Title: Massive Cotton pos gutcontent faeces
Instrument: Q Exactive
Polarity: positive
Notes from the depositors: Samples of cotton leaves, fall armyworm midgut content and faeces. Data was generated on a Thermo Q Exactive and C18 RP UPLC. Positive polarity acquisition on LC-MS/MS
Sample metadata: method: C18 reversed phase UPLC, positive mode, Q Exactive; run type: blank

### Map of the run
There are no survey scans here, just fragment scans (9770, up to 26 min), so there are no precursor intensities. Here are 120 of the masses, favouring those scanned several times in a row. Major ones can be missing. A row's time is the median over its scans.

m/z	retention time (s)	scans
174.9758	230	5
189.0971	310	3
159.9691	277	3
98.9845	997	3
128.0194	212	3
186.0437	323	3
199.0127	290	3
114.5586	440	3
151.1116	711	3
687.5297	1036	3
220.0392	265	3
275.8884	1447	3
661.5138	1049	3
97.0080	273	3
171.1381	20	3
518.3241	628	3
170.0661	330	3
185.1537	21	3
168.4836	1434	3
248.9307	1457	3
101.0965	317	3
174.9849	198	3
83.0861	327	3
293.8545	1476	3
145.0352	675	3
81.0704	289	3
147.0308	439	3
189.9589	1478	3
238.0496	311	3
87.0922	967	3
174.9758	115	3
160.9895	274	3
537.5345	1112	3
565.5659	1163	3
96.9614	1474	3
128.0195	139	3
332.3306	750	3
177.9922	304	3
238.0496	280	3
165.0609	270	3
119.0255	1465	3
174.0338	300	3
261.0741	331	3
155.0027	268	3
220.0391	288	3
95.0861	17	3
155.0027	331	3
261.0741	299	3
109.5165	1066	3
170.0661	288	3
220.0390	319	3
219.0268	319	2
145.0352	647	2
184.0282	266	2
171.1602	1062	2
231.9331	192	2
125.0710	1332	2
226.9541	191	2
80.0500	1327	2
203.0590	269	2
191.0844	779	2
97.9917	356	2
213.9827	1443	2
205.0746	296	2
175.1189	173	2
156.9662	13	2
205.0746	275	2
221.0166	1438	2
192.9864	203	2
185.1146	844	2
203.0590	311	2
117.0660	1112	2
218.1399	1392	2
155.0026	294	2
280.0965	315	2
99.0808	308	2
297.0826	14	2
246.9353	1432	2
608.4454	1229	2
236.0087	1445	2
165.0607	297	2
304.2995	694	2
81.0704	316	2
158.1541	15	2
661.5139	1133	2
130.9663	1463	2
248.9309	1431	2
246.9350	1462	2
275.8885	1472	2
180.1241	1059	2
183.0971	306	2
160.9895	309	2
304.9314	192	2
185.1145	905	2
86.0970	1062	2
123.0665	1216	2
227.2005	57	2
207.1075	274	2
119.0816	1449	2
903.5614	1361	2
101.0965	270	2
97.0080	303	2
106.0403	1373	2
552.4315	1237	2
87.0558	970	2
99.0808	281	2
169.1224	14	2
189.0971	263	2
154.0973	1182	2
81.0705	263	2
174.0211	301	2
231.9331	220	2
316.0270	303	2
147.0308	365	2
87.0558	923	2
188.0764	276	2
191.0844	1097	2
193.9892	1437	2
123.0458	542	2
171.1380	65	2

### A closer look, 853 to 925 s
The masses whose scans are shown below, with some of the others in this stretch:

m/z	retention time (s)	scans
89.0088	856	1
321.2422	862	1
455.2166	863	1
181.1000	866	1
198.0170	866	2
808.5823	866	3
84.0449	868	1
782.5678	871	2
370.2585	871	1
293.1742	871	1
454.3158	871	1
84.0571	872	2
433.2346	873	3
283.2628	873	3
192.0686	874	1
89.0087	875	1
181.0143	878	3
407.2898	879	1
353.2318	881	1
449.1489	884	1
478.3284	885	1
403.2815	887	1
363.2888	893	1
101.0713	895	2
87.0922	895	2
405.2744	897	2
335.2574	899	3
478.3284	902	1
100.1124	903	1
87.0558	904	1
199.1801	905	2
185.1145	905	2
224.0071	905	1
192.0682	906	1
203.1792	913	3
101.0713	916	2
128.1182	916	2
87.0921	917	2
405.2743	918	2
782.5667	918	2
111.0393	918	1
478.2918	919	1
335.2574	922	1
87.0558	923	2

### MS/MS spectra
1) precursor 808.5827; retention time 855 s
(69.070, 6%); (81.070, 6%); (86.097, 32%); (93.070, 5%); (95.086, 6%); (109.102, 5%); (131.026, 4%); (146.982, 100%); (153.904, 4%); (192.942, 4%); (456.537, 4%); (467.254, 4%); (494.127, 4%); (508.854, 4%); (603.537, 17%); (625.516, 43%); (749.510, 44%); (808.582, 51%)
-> Likely formula C44H84NO8P ([M+Na]+, ion C44H84NNaO8P+). (p = 0.71).
Peaks: 69.070 = C5H9+; 81.070 = C6H9+; 86.097 = C5H12N+; 93.070 = C7H9+; 95.086 = C7H11+; 109.102 = C8H13+; 146.982 = C2H5NaO4P+; 467.254 = C23H41NaO6P+; 749.510 = C41H75NaO8P+; 808.582 = C44H84NNaO8P+ precursor

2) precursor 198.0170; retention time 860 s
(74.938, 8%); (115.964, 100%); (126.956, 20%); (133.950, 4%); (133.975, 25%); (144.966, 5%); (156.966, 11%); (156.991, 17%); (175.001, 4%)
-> Reads as inorganic or metal-containing ion. (p = 0.80)

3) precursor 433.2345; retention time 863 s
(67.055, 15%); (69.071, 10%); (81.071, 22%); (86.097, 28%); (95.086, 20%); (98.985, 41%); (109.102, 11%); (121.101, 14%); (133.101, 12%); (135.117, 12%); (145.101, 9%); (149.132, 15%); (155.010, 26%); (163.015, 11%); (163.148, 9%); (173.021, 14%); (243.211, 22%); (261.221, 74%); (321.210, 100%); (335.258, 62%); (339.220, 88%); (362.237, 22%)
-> Mass differences fit H3PO4 to 335.258. Fragments with one fitting formula: 163.148 C12H19+, 149.132 C11H17+, 145.101 C11H13+, 135.117 C10H15+, 133.101 C10H13+, 121.101 C9H13+, 109.102 C8H13+, 95.086 C7H11+, 86.097 C5H12N+, 81.071 C6H9+, 69.071 C5H9+, 67.055 C5H7+. No formula scored well. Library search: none.

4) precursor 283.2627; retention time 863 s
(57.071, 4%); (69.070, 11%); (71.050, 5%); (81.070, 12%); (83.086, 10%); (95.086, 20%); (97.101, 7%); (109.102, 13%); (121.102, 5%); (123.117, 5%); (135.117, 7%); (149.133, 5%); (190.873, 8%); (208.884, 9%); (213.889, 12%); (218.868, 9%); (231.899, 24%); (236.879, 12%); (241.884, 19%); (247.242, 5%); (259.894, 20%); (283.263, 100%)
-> Best ion formula, uncertain: C18H35O2+.

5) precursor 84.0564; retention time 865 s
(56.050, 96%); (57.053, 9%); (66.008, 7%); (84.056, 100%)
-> Likely formula C3H5N3 ([M+H]+, ion C3H6N3+).

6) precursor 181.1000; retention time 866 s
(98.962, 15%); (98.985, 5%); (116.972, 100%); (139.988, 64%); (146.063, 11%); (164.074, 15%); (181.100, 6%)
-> Best ion formula, uncertain: C6H17N2O2S+. This spectrum alone may not be enough to confirm it. Much of the strong signal is not assigned to this ion.

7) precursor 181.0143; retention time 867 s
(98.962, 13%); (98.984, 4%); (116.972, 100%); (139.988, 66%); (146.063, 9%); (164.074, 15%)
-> Reads as inorganic or metal-containing ion. (p = 0.80)

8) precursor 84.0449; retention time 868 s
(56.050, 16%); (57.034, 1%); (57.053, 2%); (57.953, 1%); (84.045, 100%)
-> Composition C4H6NO+; not identified further. (p = 0.91).
Peaks: 56.050 = C3H6N+; 57.034 = C3H5O+; 84.045 = C4H6NO+ precursor

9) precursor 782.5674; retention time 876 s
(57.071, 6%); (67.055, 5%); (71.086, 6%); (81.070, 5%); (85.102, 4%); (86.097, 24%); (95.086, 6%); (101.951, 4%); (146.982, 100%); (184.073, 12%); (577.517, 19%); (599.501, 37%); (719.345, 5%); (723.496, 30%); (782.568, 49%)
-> Best ion formula, uncertain: C42H82NNaO8P+. (p = 0.64). Class: Glycerophospholipids.
Peaks: 57.071 = C4H9+; 67.055 = C5H7+; 71.086 = C5H11+; 81.070 = C6H9+; 85.102 = C6H13+; 86.097 = C5H12N+; 95.086 = C7H11+; 146.982 = C2H5NaO4P+; 577.517 = C35H70NaO4+; 599.501 = C37H68NaO4+; 723.496 = C39H73NaO8P+; 782.568 = C42H82NNaO8P+ precursor

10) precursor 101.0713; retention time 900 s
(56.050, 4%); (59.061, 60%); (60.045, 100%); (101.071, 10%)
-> Composition C4H9N2O+; not identified further. (p = 1.00).
Peaks: 56.050 = C3H6N+; 59.061 = C2H7N2+; 60.045 = C2H6NO+; 101.071 = C4H9N2O+ precursor

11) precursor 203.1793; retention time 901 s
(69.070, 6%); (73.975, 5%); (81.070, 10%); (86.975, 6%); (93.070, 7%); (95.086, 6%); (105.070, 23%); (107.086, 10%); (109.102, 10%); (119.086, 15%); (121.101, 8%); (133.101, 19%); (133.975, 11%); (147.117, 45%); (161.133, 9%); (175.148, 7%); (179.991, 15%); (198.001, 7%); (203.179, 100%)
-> Composition C15H23+; not identified further. (p = 1.00).
Peaks: 69.070 = C5H9+; 81.070 = C6H9+; 93.070 = C7H9+; 95.086 = C7H11+; 105.070 = C8H9+; 107.086 = C8H11+; 109.102 = C8H13+; 119.086 = C9H11+; 121.101 = C9H13+; 133.101 = C10H13+; 147.117 = C11H15+; 161.133 = C12H17+; 203.179 = C15H23+ precursor

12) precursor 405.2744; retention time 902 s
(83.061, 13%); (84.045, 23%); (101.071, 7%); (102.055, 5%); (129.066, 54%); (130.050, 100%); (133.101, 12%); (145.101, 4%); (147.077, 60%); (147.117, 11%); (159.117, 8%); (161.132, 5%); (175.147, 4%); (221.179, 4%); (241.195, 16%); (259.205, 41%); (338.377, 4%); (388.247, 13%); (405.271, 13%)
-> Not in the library, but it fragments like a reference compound (CCCCCCCCCCCC(=O)NC(CCC(N)=O)C(=O)O) offset by +76.0313 = +C6H4. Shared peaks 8, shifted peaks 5. Formula C23H36N2O4, [M+H]+. The scaffold is a hypothesis.
Peaks: 83.061 = C4H7N2+; 84.045 = C4H6NO+; 101.071 = C4H9N2O+; 102.055 = C4H8NO2+; 129.066 = C5H9N2O2+; 130.050 = C5H8NO3+; 133.101 = C10H13+; 145.101 = C11H13+; 147.077 = C5H11N2O3+; 147.117 = C11H15+; 159.117 = C12H15+; 259.205 = C18H27O+; 405.271 = C23H37N2O4+ precursor

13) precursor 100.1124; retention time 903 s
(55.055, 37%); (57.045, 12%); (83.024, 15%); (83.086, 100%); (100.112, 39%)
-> Composition C6H14N+; not identified further. (p = 1.00).
Peaks: 55.055 = C4H7+; 83.086 = C6H11+; 100.112 = C6H14N+ precursor

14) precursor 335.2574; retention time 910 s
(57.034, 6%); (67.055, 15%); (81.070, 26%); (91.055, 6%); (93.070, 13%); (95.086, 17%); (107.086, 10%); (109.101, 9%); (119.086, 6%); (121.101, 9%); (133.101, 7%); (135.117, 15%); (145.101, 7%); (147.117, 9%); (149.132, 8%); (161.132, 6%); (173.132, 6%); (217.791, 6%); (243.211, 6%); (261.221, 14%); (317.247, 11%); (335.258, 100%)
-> Composition C21H35O3+; not identified further. (p = 1.00).
Peaks: 57.034 = C3H5O+; 67.055 = C5H7+; 81.070 = C6H9+; 91.055 = C7H7+; 93.070 = C7H9+; 95.086 = C7H11+; 107.086 = C8H11+; 109.101 = C8H13+; 119.086 = C9H11+; 121.101 = C9H13+; 133.101 = C10H13+; 135.117 = C10H15+; 145.101 = C11H13+; 147.117 = C11H15+; 149.132 = C11H17+; 161.132 = C12H17+; 173.132 = C13H17+; 243.211 = C18H27+; 261.221 = C18H29O+; 335.258 = C21H35O3+ precursor

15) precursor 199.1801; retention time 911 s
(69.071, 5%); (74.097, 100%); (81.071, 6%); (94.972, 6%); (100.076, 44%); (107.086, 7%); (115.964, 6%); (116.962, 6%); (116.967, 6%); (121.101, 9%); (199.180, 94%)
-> Likely formula C11H22N2O ([M+H]+, ion C11H23N2O+). (p = 0.92).
Peaks: 69.071 = C5H9+; 74.097 = C4H12N+; 81.071 = C6H9+; 100.076 = C5H10NO+; 107.086 = C8H11+; 121.101 = C9H13+; 199.180 = C11H23N2O+ precursor
Possible structures for C11H22N2O [M+H]+ (probability): 0.20 3-cyclohexyl-1,1-diethylurea, CCN(CC)C(=O)NC1CCCCC1; 0.80 other

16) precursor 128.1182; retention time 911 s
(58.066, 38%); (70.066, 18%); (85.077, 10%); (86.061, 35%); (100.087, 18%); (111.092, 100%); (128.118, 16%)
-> Composition C6H14N3+; not identified further. (p = 1.00).
Peaks: 58.066 = C3H8N+; 70.066 = C4H8N+; 85.077 = C4H9N2+; 100.087 = C4H10N3+; 111.092 = C6H11N2+; 128.118 = C6H14N3+ precursor
Possible structures for C6H13N3 [M+H]+ (probability): 0.10 3-(3-aminopropylamino)propanenitrile, N#CCCNCCCN; 0.06 (2-methyl-1,4,5,6-tetrahydropyrimidin-6-yl)methanamine, CC1=NCCC(CN)N1; 0.84 other

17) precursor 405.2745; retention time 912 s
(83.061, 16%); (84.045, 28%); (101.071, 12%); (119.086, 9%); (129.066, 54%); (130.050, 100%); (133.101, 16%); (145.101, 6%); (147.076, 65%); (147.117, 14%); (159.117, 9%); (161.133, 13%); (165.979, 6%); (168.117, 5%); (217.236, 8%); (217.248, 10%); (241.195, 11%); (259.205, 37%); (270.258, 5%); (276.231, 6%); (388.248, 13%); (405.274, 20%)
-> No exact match. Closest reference: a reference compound, CCCCCCCCCCCC(=O)NC(CCC(N)=O)C(=O)O ([M+H]+ 329.2435), shifted by +76.0313 (+C6H4). (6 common, 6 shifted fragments) That gives C23H36N2O4 ([M+H]+). The formula is firmer than the structure.
Peaks: 83.061 = C4H7N2+; 84.045 = C4H6NO+; 101.071 = C4H9N2O+; 129.066 = C5H9N2O2+; 130.050 = C5H8NO3+; 133.101 = C10H13+; 145.101 = C11H13+; 147.076 = C5H11N2O3+; 147.117 = C11H15+; 159.117 = C12H15+; 161.133 = C12H17+; 259.205 = C18H27O+; 388.248 = C23H34NO4+; 405.274 = C23H37N2O4+ precursor

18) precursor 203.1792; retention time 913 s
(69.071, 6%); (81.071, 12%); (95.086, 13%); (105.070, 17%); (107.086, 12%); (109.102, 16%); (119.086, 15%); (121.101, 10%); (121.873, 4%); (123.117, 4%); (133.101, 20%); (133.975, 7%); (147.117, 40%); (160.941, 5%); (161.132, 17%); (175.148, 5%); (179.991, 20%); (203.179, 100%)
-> Composition C15H23+; not identified further. (p = 1.00).
Peaks: 69.071 = C5H9+; 81.071 = C6H9+; 95.086 = C7H11+; 105.070 = C8H9+; 107.086 = C8H11+; 109.102 = C8H13+; 119.086 = C9H11+; 121.101 = C9H13+; 123.117 = C9H15+; 133.101 = C10H13+; 147.117 = C11H15+; 161.132 = C12H17+; 175.148 = C13H19+; 203.179 = C15H23+ precursor

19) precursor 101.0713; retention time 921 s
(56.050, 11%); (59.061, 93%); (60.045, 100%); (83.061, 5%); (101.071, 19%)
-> Composition C4H9N2O+; not identified further. (p = 0.95).
Peaks: 56.050 = C3H6N+; 59.061 = C2H7N2+; 60.045 = C2H6NO+; 83.061 = C4H7N2+; 101.071 = C4H9N2O+ precursor

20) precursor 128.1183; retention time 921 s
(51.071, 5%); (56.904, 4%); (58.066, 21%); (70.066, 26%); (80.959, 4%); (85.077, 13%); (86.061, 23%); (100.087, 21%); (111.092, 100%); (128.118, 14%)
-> Composition C6H14N3+; not identified further. (p = 1.00).
Peaks: 58.066 = C3H8N+; 70.066 = C4H8N+; 85.077 = C4H9N2+; 100.087 = C4H10N3+; 111.092 = C6H11N2+; 128.118 = C6H14N3+ precursor
Possible structures for C6H13N3 [M+H]+ (probability): 0.10 3-(3-aminopropylamino)propanenitrile, N#CCCNCCCN; 0.06 (2-methyl-1,4,5,6-tetrahydropyrimidin-6-yl)methanamine, CC1=NCCC(CN)N1; 0.84 other

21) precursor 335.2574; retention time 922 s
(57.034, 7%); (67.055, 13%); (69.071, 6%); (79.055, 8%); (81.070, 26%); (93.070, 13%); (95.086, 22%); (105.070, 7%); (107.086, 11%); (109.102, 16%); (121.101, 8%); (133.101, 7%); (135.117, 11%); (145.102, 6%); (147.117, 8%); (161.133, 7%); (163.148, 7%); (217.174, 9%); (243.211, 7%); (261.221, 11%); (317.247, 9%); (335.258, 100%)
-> Composition C21H35O3+; not identified further. (p = 1.00).
Peaks: 57.034 = C3H5O+; 67.055 = C5H7+; 69.071 = C5H9+; 79.055 = C6H7+; 81.070 = C6H9+; 93.070 = C7H9+; 95.086 = C7H11+; 105.070 = C8H9+; 107.086 = C8H11+; 109.102 = C8H13+; 121.101 = C9H13+; 133.101 = C10H13+; 135.117 = C10H15+; 145.102 = C11H13+; 147.117 = C11H15+; 161.133 = C12H17+; 163.148 = C12H19+; 243.211 = C18H27+; 317.247 = C21H33O2+; 335.258 = C21H35O3+ precursor

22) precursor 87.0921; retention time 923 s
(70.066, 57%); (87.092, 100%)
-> Likely formula C4H10N2 ([M+H]+, ion C4H11N2+). (p = 0.95).
Peaks: 70.066 = C4H8N+; 87.092 = C4H11N2+ precursor
Possible structures for C4H10N2 [M+H]+ (probability): 0.32 Piperazine, C1CNCCN1; 0.20 pyrrolidin-3-amine, NC1CCNC1; 0.48 other

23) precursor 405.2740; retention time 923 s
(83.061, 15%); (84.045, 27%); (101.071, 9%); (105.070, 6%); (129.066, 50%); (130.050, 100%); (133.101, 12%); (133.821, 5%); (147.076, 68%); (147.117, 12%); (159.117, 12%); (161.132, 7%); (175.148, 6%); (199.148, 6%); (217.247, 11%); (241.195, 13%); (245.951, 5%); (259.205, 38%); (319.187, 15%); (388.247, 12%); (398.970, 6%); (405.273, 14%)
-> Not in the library, but it fragments like a known compound (CCCCCCCCCCCC(=O)NC(CCC(N)=O)C(=O)O) offset by +76.0313 = +C6H4. 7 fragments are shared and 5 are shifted. Formula C23H36N2O4, [M+H]+. The link is tentative.
Peaks: 83.061 = C4H7N2+; 84.045 = C4H6NO+; 101.071 = C4H9N2O+; 129.066 = C5H9N2O2+; 130.050 = C5H8NO3+; 133.101 = C10H13+; 147.076 = C5H11N2O3+; 147.117 = C11H15+; 159.117 = C12H15+; 161.132 = C12H17+; 259.205 = C18H27O+; 405.273 = C23H37N2O4+ precursor

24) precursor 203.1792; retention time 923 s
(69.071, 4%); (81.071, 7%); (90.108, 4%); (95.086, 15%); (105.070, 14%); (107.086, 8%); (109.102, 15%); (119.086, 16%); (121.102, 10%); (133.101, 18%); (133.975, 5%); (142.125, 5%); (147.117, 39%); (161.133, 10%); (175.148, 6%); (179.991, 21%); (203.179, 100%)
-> Composition C15H23+; not identified further. (p = 1.00).
Peaks: 69.071 = C5H9+; 81.071 = C6H9+; 95.086 = C7H11+; 105.070 = C8H9+; 107.086 = C8H11+; 109.102 = C8H13+; 119.086 = C9H11+; 121.102 = C9H13+; 133.101 = C10H13+; 147.117 = C11H15+; 161.133 = C12H17+; 175.148 = C13H19+; 203.179 = C15H23+ precursor

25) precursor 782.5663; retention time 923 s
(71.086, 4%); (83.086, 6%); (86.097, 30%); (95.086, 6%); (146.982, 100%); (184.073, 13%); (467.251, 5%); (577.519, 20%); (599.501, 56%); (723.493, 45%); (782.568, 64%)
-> Best ion formula, uncertain: C42H82NNaO8P+. (p = 0.64). Class: Glycerophospholipids.
Peaks: 71.086 = C5H11+; 83.086 = C6H11+; 86.097 = C5H12N+; 95.086 = C7H11+; 146.982 = C2H5NaO4P+; 599.501 = C37H68NaO4+; 723.493 = C39H73NaO8P+; 782.568 = C42H82NNaO8P+ precursor

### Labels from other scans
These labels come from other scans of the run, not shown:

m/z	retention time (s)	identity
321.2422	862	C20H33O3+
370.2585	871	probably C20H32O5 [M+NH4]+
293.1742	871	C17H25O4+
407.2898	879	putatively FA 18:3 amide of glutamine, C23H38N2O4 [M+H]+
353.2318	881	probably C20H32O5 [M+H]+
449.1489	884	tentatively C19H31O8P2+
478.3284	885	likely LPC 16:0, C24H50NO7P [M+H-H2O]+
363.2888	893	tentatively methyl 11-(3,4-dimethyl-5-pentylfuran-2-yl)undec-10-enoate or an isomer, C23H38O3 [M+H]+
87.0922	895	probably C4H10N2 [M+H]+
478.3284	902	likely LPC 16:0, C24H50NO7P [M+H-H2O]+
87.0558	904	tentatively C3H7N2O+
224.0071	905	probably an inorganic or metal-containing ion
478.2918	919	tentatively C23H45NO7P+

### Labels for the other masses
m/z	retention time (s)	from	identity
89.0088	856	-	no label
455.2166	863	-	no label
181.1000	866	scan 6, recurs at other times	tentatively C6H17N2O2S+ (the spectrum may be mixed) (perhaps background, or a peak's tail)
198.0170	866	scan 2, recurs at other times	probably an inorganic or metal-containing ion (perhaps background, or a peak's tail)
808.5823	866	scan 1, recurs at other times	probably C44H84NO8P [M+Na]+ (perhaps background, or a peak's tail)
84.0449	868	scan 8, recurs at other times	C4H6NO+ (perhaps background, or a peak's tail)
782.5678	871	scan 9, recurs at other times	tentatively C42H82NNaO8P+ (perhaps background, or a peak's tail)
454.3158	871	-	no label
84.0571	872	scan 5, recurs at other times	probably C3H5N3 [M+H]+ (perhaps background, or a peak's tail)
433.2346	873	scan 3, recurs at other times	no label (perhaps background, or a peak's tail)
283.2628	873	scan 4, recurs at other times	tentatively C18H35O2+ (perhaps background, or a peak's tail)
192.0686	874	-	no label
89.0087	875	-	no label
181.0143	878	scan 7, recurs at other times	probably an inorganic or metal-containing ion (perhaps background, or a peak's tail)
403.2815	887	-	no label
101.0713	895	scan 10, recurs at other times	C4H9N2O+ (perhaps background, or a peak's tail)
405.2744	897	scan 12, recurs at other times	probably C23H36N2O4 [M+H]+ (perhaps background, or a peak's tail)
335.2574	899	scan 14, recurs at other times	C21H35O3+ (perhaps background, or a peak's tail)
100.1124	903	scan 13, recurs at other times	C6H14N+ (perhaps background, or a peak's tail)
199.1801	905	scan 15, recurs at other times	probably C11H22N2O [M+H]+ (perhaps background, or a peak's tail)
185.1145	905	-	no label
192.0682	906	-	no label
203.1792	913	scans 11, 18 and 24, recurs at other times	C15H23+ (perhaps background, or a peak's tail)
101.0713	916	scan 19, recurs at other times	C4H9N2O+ (perhaps background, or a peak's tail)
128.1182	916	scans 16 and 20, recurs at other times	C6H14N3+ (perhaps background, or a peak's tail)
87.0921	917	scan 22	probably C4H10N2 [M+H]+
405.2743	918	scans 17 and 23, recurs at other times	probably C23H36N2O4 [M+H]+ (perhaps background, or a peak's tail)
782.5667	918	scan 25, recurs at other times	tentatively C42H82NNaO8P+ (perhaps background, or a peak's tail)
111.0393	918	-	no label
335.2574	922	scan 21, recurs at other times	C21H35O3+ (perhaps background, or a peak's tail)
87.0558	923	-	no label